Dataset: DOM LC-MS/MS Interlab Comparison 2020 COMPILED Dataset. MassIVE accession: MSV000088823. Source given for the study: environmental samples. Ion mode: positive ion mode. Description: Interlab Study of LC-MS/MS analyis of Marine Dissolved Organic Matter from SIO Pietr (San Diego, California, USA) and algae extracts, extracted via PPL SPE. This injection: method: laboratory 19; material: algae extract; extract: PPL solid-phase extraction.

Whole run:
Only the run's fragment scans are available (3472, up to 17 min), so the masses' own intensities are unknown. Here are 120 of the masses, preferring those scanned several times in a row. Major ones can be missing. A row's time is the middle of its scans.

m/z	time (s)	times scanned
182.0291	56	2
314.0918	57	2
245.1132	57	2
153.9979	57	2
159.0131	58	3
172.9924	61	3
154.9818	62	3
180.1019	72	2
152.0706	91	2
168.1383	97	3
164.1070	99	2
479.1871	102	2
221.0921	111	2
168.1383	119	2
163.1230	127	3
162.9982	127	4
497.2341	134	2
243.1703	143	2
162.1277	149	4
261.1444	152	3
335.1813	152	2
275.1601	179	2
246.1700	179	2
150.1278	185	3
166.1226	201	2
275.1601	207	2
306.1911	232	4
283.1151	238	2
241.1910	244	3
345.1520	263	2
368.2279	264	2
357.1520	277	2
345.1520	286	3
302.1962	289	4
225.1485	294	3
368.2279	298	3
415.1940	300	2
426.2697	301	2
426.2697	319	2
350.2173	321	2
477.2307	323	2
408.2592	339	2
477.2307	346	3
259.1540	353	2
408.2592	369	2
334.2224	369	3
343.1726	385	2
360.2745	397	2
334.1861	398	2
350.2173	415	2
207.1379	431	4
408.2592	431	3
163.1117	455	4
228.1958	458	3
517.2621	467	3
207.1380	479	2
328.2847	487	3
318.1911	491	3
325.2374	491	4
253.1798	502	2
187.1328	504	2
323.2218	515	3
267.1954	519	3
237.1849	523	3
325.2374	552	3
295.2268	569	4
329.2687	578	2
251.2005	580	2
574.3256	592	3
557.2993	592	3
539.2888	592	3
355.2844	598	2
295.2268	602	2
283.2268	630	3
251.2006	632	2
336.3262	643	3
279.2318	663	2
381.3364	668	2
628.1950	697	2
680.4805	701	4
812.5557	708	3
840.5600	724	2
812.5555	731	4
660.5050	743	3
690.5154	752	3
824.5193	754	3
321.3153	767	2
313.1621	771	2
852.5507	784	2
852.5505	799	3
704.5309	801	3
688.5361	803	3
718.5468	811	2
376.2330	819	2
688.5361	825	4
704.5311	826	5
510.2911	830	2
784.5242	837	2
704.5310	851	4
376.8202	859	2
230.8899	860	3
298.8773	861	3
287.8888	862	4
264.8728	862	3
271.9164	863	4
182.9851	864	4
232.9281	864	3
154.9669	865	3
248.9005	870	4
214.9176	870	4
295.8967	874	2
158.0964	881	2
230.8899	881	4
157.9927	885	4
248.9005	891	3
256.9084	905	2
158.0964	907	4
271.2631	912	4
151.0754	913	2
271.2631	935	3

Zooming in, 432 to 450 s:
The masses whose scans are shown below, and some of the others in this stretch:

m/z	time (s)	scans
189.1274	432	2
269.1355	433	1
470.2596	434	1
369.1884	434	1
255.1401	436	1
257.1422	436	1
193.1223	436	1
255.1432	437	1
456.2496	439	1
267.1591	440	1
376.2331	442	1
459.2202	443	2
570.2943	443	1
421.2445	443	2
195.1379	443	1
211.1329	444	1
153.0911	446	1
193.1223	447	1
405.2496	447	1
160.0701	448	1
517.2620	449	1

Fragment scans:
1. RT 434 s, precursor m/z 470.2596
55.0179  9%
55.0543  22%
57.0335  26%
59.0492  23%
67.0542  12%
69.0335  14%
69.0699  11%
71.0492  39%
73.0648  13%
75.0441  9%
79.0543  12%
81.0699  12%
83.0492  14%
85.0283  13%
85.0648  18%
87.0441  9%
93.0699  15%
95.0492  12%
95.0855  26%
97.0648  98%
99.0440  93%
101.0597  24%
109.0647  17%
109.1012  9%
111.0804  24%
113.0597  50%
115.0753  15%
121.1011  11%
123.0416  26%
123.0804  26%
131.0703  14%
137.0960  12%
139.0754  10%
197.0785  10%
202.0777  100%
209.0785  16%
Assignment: Ion C20H40NO11+, likely [M+NH4]+ of C20H36O11; structure open.
Fragment ions:
55.0179: C3H3O+
55.0543: C4H7+
57.0335: C3H5O+
59.0492: C3H7O+
67.0542: C5H7+
69.0335: C4H5O+
69.0699: C5H9+
71.0492: C4H7O+
73.0648: C4H9O+
75.0441: C3H7O2+
79.0543: C6H7+
81.0699: C6H9+
83.0492: C5H7O+
85.0283: C4H5O2+
85.0648: C5H9O+
87.0441: C4H7O2+
93.0699: C7H9+
95.0492: C6H7O+
95.0855: C7H11+
97.0648: C6H9O+
99.0440: C5H7O2+
101.0597: C5H9O2+
109.0647: C7H9O+
109.1012: C8H13+
111.0804: C7H11O+
113.0597: C6H9O2+
115.0753: C6H11O2+
131.0703: C6H11O3+
139.0754: C8H11O2+

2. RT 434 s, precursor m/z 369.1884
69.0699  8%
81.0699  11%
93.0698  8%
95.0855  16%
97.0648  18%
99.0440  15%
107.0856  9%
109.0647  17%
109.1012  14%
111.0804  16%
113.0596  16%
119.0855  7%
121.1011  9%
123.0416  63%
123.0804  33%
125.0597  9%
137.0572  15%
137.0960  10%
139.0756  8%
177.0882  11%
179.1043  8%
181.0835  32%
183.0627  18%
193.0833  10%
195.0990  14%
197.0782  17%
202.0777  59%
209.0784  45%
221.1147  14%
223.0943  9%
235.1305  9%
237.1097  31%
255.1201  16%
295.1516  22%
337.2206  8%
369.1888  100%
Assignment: Ion C17H30NaO7+, likely [M+Na]+ of C17H30O7; structure open.
Fragment ions:
69.0699: C5H9+
81.0699: C6H9+
93.0698: C7H9+
95.0855: C7H11+
97.0648: C6H9O+
99.0440: C5H7O2+
107.0856: C8H11+
109.0647: C7H9O+
109.1012: C8H13+
111.0804: C7H11O+
113.0596: C6H9O2+
119.0855: C9H11+
123.0416: C5H8NaO2+
125.0597: C7H9O2+
137.0572: C6H10NaO2+
139.0756: C8H11O2+
177.0882: C9H14NaO2+
179.1043: C9H16NaO2+
181.0835: C8H14NaO3+
183.0627: C7H12NaO4+
193.0833: C9H14NaO3+
195.0990: C9H16NaO3+
197.0782: C8H14NaO4+
209.0784: C9H14NaO4+
221.1147: C11H18NaO3+
223.0943: C10H16NaO4+
235.1305: C12H20NaO3+
237.1097: C11H18NaO4+
255.1201: C11H20NaO5+
295.1516: C14H24NaO5+
369.1888: C17H30NaO7+ (precursor)

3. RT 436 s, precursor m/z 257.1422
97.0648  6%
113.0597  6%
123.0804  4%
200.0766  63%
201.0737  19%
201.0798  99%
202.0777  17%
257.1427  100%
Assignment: Precursor loses C4H8 to 201.0798. Small ions: 97.0648 C6H9O+. No confident formula. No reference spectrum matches.

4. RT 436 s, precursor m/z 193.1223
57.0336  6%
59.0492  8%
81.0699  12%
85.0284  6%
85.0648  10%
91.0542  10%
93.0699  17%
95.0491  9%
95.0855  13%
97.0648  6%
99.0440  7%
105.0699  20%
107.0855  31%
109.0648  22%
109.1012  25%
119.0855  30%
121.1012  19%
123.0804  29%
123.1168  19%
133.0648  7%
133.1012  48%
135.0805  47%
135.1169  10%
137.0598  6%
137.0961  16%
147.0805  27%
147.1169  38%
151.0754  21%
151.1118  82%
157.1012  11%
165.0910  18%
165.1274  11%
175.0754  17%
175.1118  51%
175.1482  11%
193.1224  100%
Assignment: Composition C12H17O2+; not identified further.
Fragment ions:
57.0336: C3H5O+
59.0492: C3H7O+
81.0699: C6H9+
85.0284: C4H5O2+
85.0648: C5H9O+
91.0542: C7H7+
93.0699: C7H9+
95.0491: C6H7O+
95.0855: C7H11+
97.0648: C6H9O+
99.0440: C5H7O2+
105.0699: C8H9+
107.0855: C8H11+
109.0648: C7H9O+
109.1012: C8H13+
119.0855: C9H11+
133.0648: C9H9O+
133.1012: C10H13+
135.0805: C9H11O+
135.1169: C10H15+
137.0598: C8H9O2+
147.0805: C10H11O+
147.1169: C11H15+
151.0754: C9H11O2+
151.1118: C10H15O+
157.1012: C12H13+
165.0910: C10H13O2+
165.1274: C11H17O+
175.1118: C12H15O+
193.1224: C12H17O2+ (precursor)

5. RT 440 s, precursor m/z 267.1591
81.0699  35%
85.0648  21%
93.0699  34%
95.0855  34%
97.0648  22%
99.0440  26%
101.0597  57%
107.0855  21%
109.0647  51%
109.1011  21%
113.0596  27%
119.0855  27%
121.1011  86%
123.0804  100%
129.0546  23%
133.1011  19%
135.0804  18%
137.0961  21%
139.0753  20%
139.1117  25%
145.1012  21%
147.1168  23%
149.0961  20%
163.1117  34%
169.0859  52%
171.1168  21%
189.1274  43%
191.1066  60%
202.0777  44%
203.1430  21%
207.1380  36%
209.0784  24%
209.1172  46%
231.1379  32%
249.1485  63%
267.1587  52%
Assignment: Composition C15H23O4+; not identified further.
Fragment ions:
81.0699: C6H9+
85.0648: C5H9O+
93.0699: C7H9+
95.0855: C7H11+
97.0648: C6H9O+
99.0440: C5H7O2+
101.0597: C5H9O2+
107.0855: C8H11+
109.0647: C7H9O+
109.1011: C8H13+
113.0596: C6H9O2+
119.0855: C9H11+
129.0546: C6H9O3+
133.1011: C10H13+
135.0804: C9H11O+
139.0753: C8H11O2+
139.1117: C9H15O+
145.1012: C11H13+
147.1168: C11H15+
149.0961: C10H13O+
163.1117: C11H15O+
169.0859: C9H13O3+
171.1168: C13H15+
189.1274: C13H17O+
191.1066: C12H15O2+
203.1430: C14H19O+
207.1380: C13H19O2+
209.1172: C12H17O3+
231.1379: C15H19O2+
249.1485: C15H21O3+
267.1587: C15H23O4+ (precursor)

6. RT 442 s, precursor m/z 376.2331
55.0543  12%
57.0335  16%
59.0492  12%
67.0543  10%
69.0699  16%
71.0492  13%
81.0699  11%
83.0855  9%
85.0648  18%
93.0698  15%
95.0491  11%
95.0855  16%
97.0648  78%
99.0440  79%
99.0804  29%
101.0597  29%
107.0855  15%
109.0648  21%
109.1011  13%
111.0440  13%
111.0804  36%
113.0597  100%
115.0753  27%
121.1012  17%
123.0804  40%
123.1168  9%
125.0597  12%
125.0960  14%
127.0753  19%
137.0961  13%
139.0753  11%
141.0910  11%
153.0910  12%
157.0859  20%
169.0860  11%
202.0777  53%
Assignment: Ion C18H34NO7+, likely [M+NH4]+ of C18H30O7; structure open.
Fragment ions:
55.0543: C4H7+
57.0335: C3H5O+
59.0492: C3H7O+
67.0543: C5H7+
69.0699: C5H9+
71.0492: C4H7O+
81.0699: C6H9+
83.0855: C6H11+
85.0648: C5H9O+
93.0698: C7H9+
95.0491: C6H7O+
95.0855: C7H11+
97.0648: C6H9O+
99.0440: C5H7O2+
99.0804: C6H11O+
101.0597: C5H9O2+
107.0855: C8H11+
109.0648: C7H9O+
109.1011: C8H13+
111.0440: C6H7O2+
111.0804: C7H11O+
113.0597: C6H9O2+
115.0753: C6H11O2+
125.0597: C7H9O2+
127.0753: C7H11O2+
139.0753: C8H11O2+
141.0910: C8H13O2+
153.0910: C9H13O2+
157.0859: C8H13O3+
169.0860: C9H13O3+

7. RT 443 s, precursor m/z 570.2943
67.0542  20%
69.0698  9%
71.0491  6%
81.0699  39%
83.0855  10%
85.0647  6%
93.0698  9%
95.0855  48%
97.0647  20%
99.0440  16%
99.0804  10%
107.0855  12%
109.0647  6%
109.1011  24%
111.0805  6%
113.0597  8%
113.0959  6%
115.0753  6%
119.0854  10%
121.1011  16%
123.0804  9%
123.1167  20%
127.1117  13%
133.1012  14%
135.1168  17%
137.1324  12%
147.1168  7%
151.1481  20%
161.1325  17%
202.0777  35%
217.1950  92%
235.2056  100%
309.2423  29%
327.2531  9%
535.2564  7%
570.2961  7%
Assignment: Ion C25H48NO11S+, likely [M+NH4]+ of C25H44O11S; structure open.
Fragment ions:
67.0542: C5H7+
69.0698: C5H9+
71.0491: C4H7O+
81.0699: C6H9+
83.0855: C6H11+
85.0647: C5H9O+
93.0698: C7H9+
95.0855: C7H11+
97.0647: C6H9O+
99.0440: C5H7O2+
99.0804: C6H11O+
107.0855: C8H11+
109.0647: C7H9O+
109.1011: C8H13+
111.0805: C7H11O+
113.0597: C6H9O2+
113.0959: C7H13O+
115.0753: C6H11O2+
119.0854: C9H11+
127.1117: C8H15O+
133.1012: C10H13+
135.1168: C10H15+
137.1324: C10H17+
147.1168: C11H15+
151.1481: C11H19+
161.1325: C12H17+
217.1950: C16H25+
235.2056: C16H27O+
309.2423: C19H33O3+
327.2531: C19H35O4+
535.2564: C25H43O10S+
570.2961: C25H48NO11S+ (precursor)

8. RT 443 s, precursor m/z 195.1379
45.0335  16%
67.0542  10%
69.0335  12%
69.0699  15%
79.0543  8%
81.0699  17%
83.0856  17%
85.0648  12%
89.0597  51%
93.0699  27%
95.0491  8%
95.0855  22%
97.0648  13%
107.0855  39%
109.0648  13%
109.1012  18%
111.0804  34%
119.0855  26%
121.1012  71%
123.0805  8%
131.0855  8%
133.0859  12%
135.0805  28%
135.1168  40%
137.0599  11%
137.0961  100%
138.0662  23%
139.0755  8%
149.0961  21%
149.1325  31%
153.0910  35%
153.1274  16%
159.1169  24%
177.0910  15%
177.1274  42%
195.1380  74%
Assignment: Ion C12H19O2+, likely [M+H]+ of C12H18O2; structure open.
Fragment ions:
45.0335: C2H5O+
67.0542: C5H7+
69.0335: C4H5O+
69.0699: C5H9+
79.0543: C6H7+
81.0699: C6H9+
83.0856: C6H11+
85.0648: C5H9O+
93.0699: C7H9+
95.0491: C6H7O+
95.0855: C7H11+
97.0648: C6H9O+
107.0855: C8H11+
109.0648: C7H9O+
109.1012: C8H13+
111.0804: C7H11O+
119.0855: C9H11+
131.0855: C10H11+
135.0805: C9H11O+
135.1168: C10H15+
137.0599: C8H9O2+
139.0755: C8H11O2+
149.0961: C10H13O+
149.1325: C11H17+
153.0910: C9H13O2+
153.1274: C10H17O+
159.1169: C12H15+
177.1274: C12H17O+
195.1380: C12H19O2+ (precursor)

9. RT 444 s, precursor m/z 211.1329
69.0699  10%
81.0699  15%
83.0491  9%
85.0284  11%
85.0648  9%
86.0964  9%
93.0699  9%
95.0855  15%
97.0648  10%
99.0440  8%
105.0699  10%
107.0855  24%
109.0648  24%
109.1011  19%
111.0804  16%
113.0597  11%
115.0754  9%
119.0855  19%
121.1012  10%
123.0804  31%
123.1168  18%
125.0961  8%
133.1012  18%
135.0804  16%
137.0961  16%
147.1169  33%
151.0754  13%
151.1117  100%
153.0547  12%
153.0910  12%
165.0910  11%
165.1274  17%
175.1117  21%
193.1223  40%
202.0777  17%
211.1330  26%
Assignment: Ion C12H19O3+, likely [M+H]+ of C12H18O3; structure open.
Fragment ions:
69.0699: C5H9+
81.0699: C6H9+
83.0491: C5H7O+
85.0284: C4H5O2+
85.0648: C5H9O+
93.0699: C7H9+
95.0855: C7H11+
97.0648: C6H9O+
99.0440: C5H7O2+
105.0699: C8H9+
107.0855: C8H11+
109.0648: C7H9O+
109.1011: C8H13+
111.0804: C7H11O+
113.0597: C6H9O2+
115.0754: C6H11O2+
119.0855: C9H11+
133.1012: C10H13+
135.0804: C9H11O+
147.1169: C11H15+
151.0754: C9H11O2+
151.1117: C10H15O+
153.0547: C8H9O3+
153.0910: C9H13O2+
165.0910: C10H13O2+
165.1274: C11H17O+
175.1117: C12H15O+
193.1223: C12H17O2+
211.1330: C12H19O3+ (precursor)

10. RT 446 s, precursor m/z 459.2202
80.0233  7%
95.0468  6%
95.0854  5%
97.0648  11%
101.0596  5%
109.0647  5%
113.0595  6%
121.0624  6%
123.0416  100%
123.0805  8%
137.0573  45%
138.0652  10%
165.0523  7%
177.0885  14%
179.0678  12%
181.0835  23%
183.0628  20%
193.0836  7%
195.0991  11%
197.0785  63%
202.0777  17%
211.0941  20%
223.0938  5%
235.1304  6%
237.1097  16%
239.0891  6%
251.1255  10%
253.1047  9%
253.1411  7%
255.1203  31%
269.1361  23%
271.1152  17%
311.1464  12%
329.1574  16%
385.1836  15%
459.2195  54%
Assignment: Ion C20H36NaO10+, likely [M+Na]+ of C20H36O10; structure open.
Fragment ions:
95.0468: C4H8NaO+
95.0854: C7H11+
97.0648: C6H9O+
101.0596: C5H9O2+
109.0647: C7H9O+
113.0595: C6H9O2+
121.0624: C6H10NaO+
123.0416: C5H8NaO2+
137.0573: C6H10NaO2+
165.0523: C7H10NaO3+
177.0885: C9H14NaO2+
179.0678: C8H12NaO3+
181.0835: C8H14NaO3+
183.0628: C7H12NaO4+
193.0836: C9H14NaO3+
195.0991: C9H16NaO3+
197.0785: C8H14NaO4+
211.0941: C9H16NaO4+
223.0938: C10H16NaO4+
235.1304: C12H20NaO3+
237.1097: C11H18NaO4+
239.0891: C10H16NaO5+
251.1255: C12H20NaO4+
253.1047: C11H18NaO5+
253.1411: C12H22NaO4+
255.1203: C11H20NaO5+
269.1361: C12H22NaO5+
271.1152: C11H20NaO6+
311.1464: C14H24NaO6+
329.1574: C14H26NaO7+
385.1836: C17H30NaO8+
459.2195: C20H36NaO10+ (precursor)

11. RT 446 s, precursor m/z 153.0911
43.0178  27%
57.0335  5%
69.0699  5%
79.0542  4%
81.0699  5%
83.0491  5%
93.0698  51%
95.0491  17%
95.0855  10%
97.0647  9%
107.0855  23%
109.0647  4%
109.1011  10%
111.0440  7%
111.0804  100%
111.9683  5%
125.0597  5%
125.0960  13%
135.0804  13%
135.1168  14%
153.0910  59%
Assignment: Composition C9H13O2+; not identified further.
Fragment ions:
43.0178: C2H3O+
57.0335: C3H5O+
69.0699: C5H9+
79.0542: C6H7+
81.0699: C6H9+
83.0491: C5H7O+
93.0698: C7H9+
95.0491: C6H7O+
95.0855: C7H11+
97.0647: C6H9O+
107.0855: C8H11+
109.0647: C7H9O+
109.1011: C8H13+
111.0440: C6H7O2+
111.0804: C7H11O+
125.0597: C7H9O2+
135.0804: C9H11O+
153.0910: C9H13O2+ (precursor)

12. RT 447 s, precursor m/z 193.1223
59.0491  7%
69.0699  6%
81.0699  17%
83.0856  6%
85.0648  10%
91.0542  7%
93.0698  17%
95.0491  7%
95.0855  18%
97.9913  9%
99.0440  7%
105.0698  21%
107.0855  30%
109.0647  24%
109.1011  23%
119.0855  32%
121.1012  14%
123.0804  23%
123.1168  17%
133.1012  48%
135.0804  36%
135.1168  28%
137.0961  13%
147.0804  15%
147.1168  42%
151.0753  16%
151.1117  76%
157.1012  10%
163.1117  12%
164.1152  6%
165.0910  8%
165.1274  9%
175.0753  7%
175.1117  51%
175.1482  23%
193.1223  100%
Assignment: Composition C12H17O2+; not identified further.
Fragment ions:
59.0491: C3H7O+
69.0699: C5H9+
81.0699: C6H9+
83.0856: C6H11+
85.0648: C5H9O+
91.0542: C7H7+
93.0698: C7H9+
95.0491: C6H7O+
95.0855: C7H11+
99.0440: C5H7O2+
105.0698: C8H9+
107.0855: C8H11+
109.0647: C7H9O+
109.1011: C8H13+
119.0855: C9H11+
133.1012: C10H13+
135.0804: C9H11O+
135.1168: C10H15+
147.0804: C10H11O+
147.1168: C11H15+
151.0753: C9H11O2+
151.1117: C10H15O+
157.1012: C12H13+
163.1117: C11H15O+
165.0910: C10H13O2+
165.1274: C11H17O+
175.1117: C12H15O+
193.1223: C12H17O2+ (precursor)

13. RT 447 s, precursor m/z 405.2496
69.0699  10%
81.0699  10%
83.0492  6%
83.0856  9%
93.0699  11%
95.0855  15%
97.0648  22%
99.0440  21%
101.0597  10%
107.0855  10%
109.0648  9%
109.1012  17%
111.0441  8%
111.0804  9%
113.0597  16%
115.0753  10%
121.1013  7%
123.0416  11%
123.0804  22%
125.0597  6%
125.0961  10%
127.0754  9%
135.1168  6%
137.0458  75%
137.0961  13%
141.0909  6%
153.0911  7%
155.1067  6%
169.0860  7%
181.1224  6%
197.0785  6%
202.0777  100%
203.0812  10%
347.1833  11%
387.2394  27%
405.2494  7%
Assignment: Ion C21H33N4O4+, likely [M+H]+ of C21H32N4O4; structure open. This scan alone may not settle the call.
Fragment ions:
69.0699: C5H9+
81.0699: C6H9+
83.0492: C5H7O+
83.0856: C6H11+
93.0699: C7H9+
95.0855: C7H11+
97.0648: C6H9O+
99.0440: C5H7O2+
101.0597: C5H9O2+
107.0855: C8H11+
109.0648: C7H9O+
109.1012: C8H13+
111.0441: C6H7O2+
111.0804: C7H11O+
113.0597: C6H9O2+
115.0753: C6H11O2+
125.0597: C7H9O2+
127.0754: C7H11O2+
135.1168: C10H15+
137.0458: C5H5N4O+
141.0909: C8H13O2+
153.0911: C9H13O2+
155.1067: C9H15O2+
169.0860: C9H13O3+
181.1224: C11H17O2+
347.1833: C18H25N3O4+•
387.2394: C21H31N4O3+
405.2494: C21H33N4O4+ (precursor)

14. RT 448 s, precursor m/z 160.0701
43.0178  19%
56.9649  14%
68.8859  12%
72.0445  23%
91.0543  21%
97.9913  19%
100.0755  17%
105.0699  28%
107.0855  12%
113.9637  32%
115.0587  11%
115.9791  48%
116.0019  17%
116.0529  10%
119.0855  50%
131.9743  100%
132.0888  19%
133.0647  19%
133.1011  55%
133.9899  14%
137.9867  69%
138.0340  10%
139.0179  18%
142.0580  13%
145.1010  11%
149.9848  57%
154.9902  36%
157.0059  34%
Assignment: Small ions: 72.0445 C3H6NO+, 43.0178 C2H3O+. No confident formula. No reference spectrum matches.

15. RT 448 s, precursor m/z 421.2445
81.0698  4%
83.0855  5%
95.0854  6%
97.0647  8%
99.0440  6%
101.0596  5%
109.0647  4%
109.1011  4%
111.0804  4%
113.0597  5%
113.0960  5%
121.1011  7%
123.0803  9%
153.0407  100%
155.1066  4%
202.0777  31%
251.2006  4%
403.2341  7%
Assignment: Ion C21H33N4O5+, likely [M+H]+ of C21H32N4O5; structure open. This scan alone may not settle the call.
Fragment ions:
81.0698: C6H9+
83.0855: C6H11+
95.0854: C7H11+
97.0647: C6H9O+
99.0440: C5H7O2+
101.0596: C5H9O2+
109.0647: C7H9O+
109.1011: C8H13+
111.0804: C7H11O+
113.0597: C6H9O2+
113.0960: C7H13O+
153.0407: C5H5N4O2+
155.1066: C9H15O2+
251.2006: C16H27O2+
403.2341: C21H31N4O4+

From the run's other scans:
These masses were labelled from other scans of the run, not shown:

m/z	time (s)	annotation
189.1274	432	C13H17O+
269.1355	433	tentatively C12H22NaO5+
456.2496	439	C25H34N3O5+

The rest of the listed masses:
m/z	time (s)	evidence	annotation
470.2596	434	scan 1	probably C20H36O11 [M+NH4]+
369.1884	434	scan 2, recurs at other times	probably C17H30O7 [M+Na]+ (perhaps background, or a peak's tail)
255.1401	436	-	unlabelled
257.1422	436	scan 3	unlabelled
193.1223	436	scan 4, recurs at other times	C12H17O2+ (perhaps background, or a peak's tail)
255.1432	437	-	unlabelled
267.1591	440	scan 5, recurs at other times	C15H23O4+ (perhaps background, or a peak's tail)
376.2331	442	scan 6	probably C18H30O7 [M+NH4]+
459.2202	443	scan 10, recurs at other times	probably C20H36O10 [M+Na]+ (perhaps background, or a peak's tail)
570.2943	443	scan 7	probably C25H44O11S [M+NH4]+
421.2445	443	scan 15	probably C21H32N4O5 [M+H]+
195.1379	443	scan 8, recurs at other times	probably C12H18O2 [M+H]+ (perhaps background, or a peak's tail)
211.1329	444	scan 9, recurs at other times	probably C12H18O3 [M+H]+ (perhaps background, or a peak's tail)
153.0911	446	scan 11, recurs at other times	C9H13O2+ (perhaps background, or a peak's tail)
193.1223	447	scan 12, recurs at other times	C12H17O2+ (perhaps background, or a peak's tail)
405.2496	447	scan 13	probably C21H32N4O4 [M+H]+
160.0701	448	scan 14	unlabelled
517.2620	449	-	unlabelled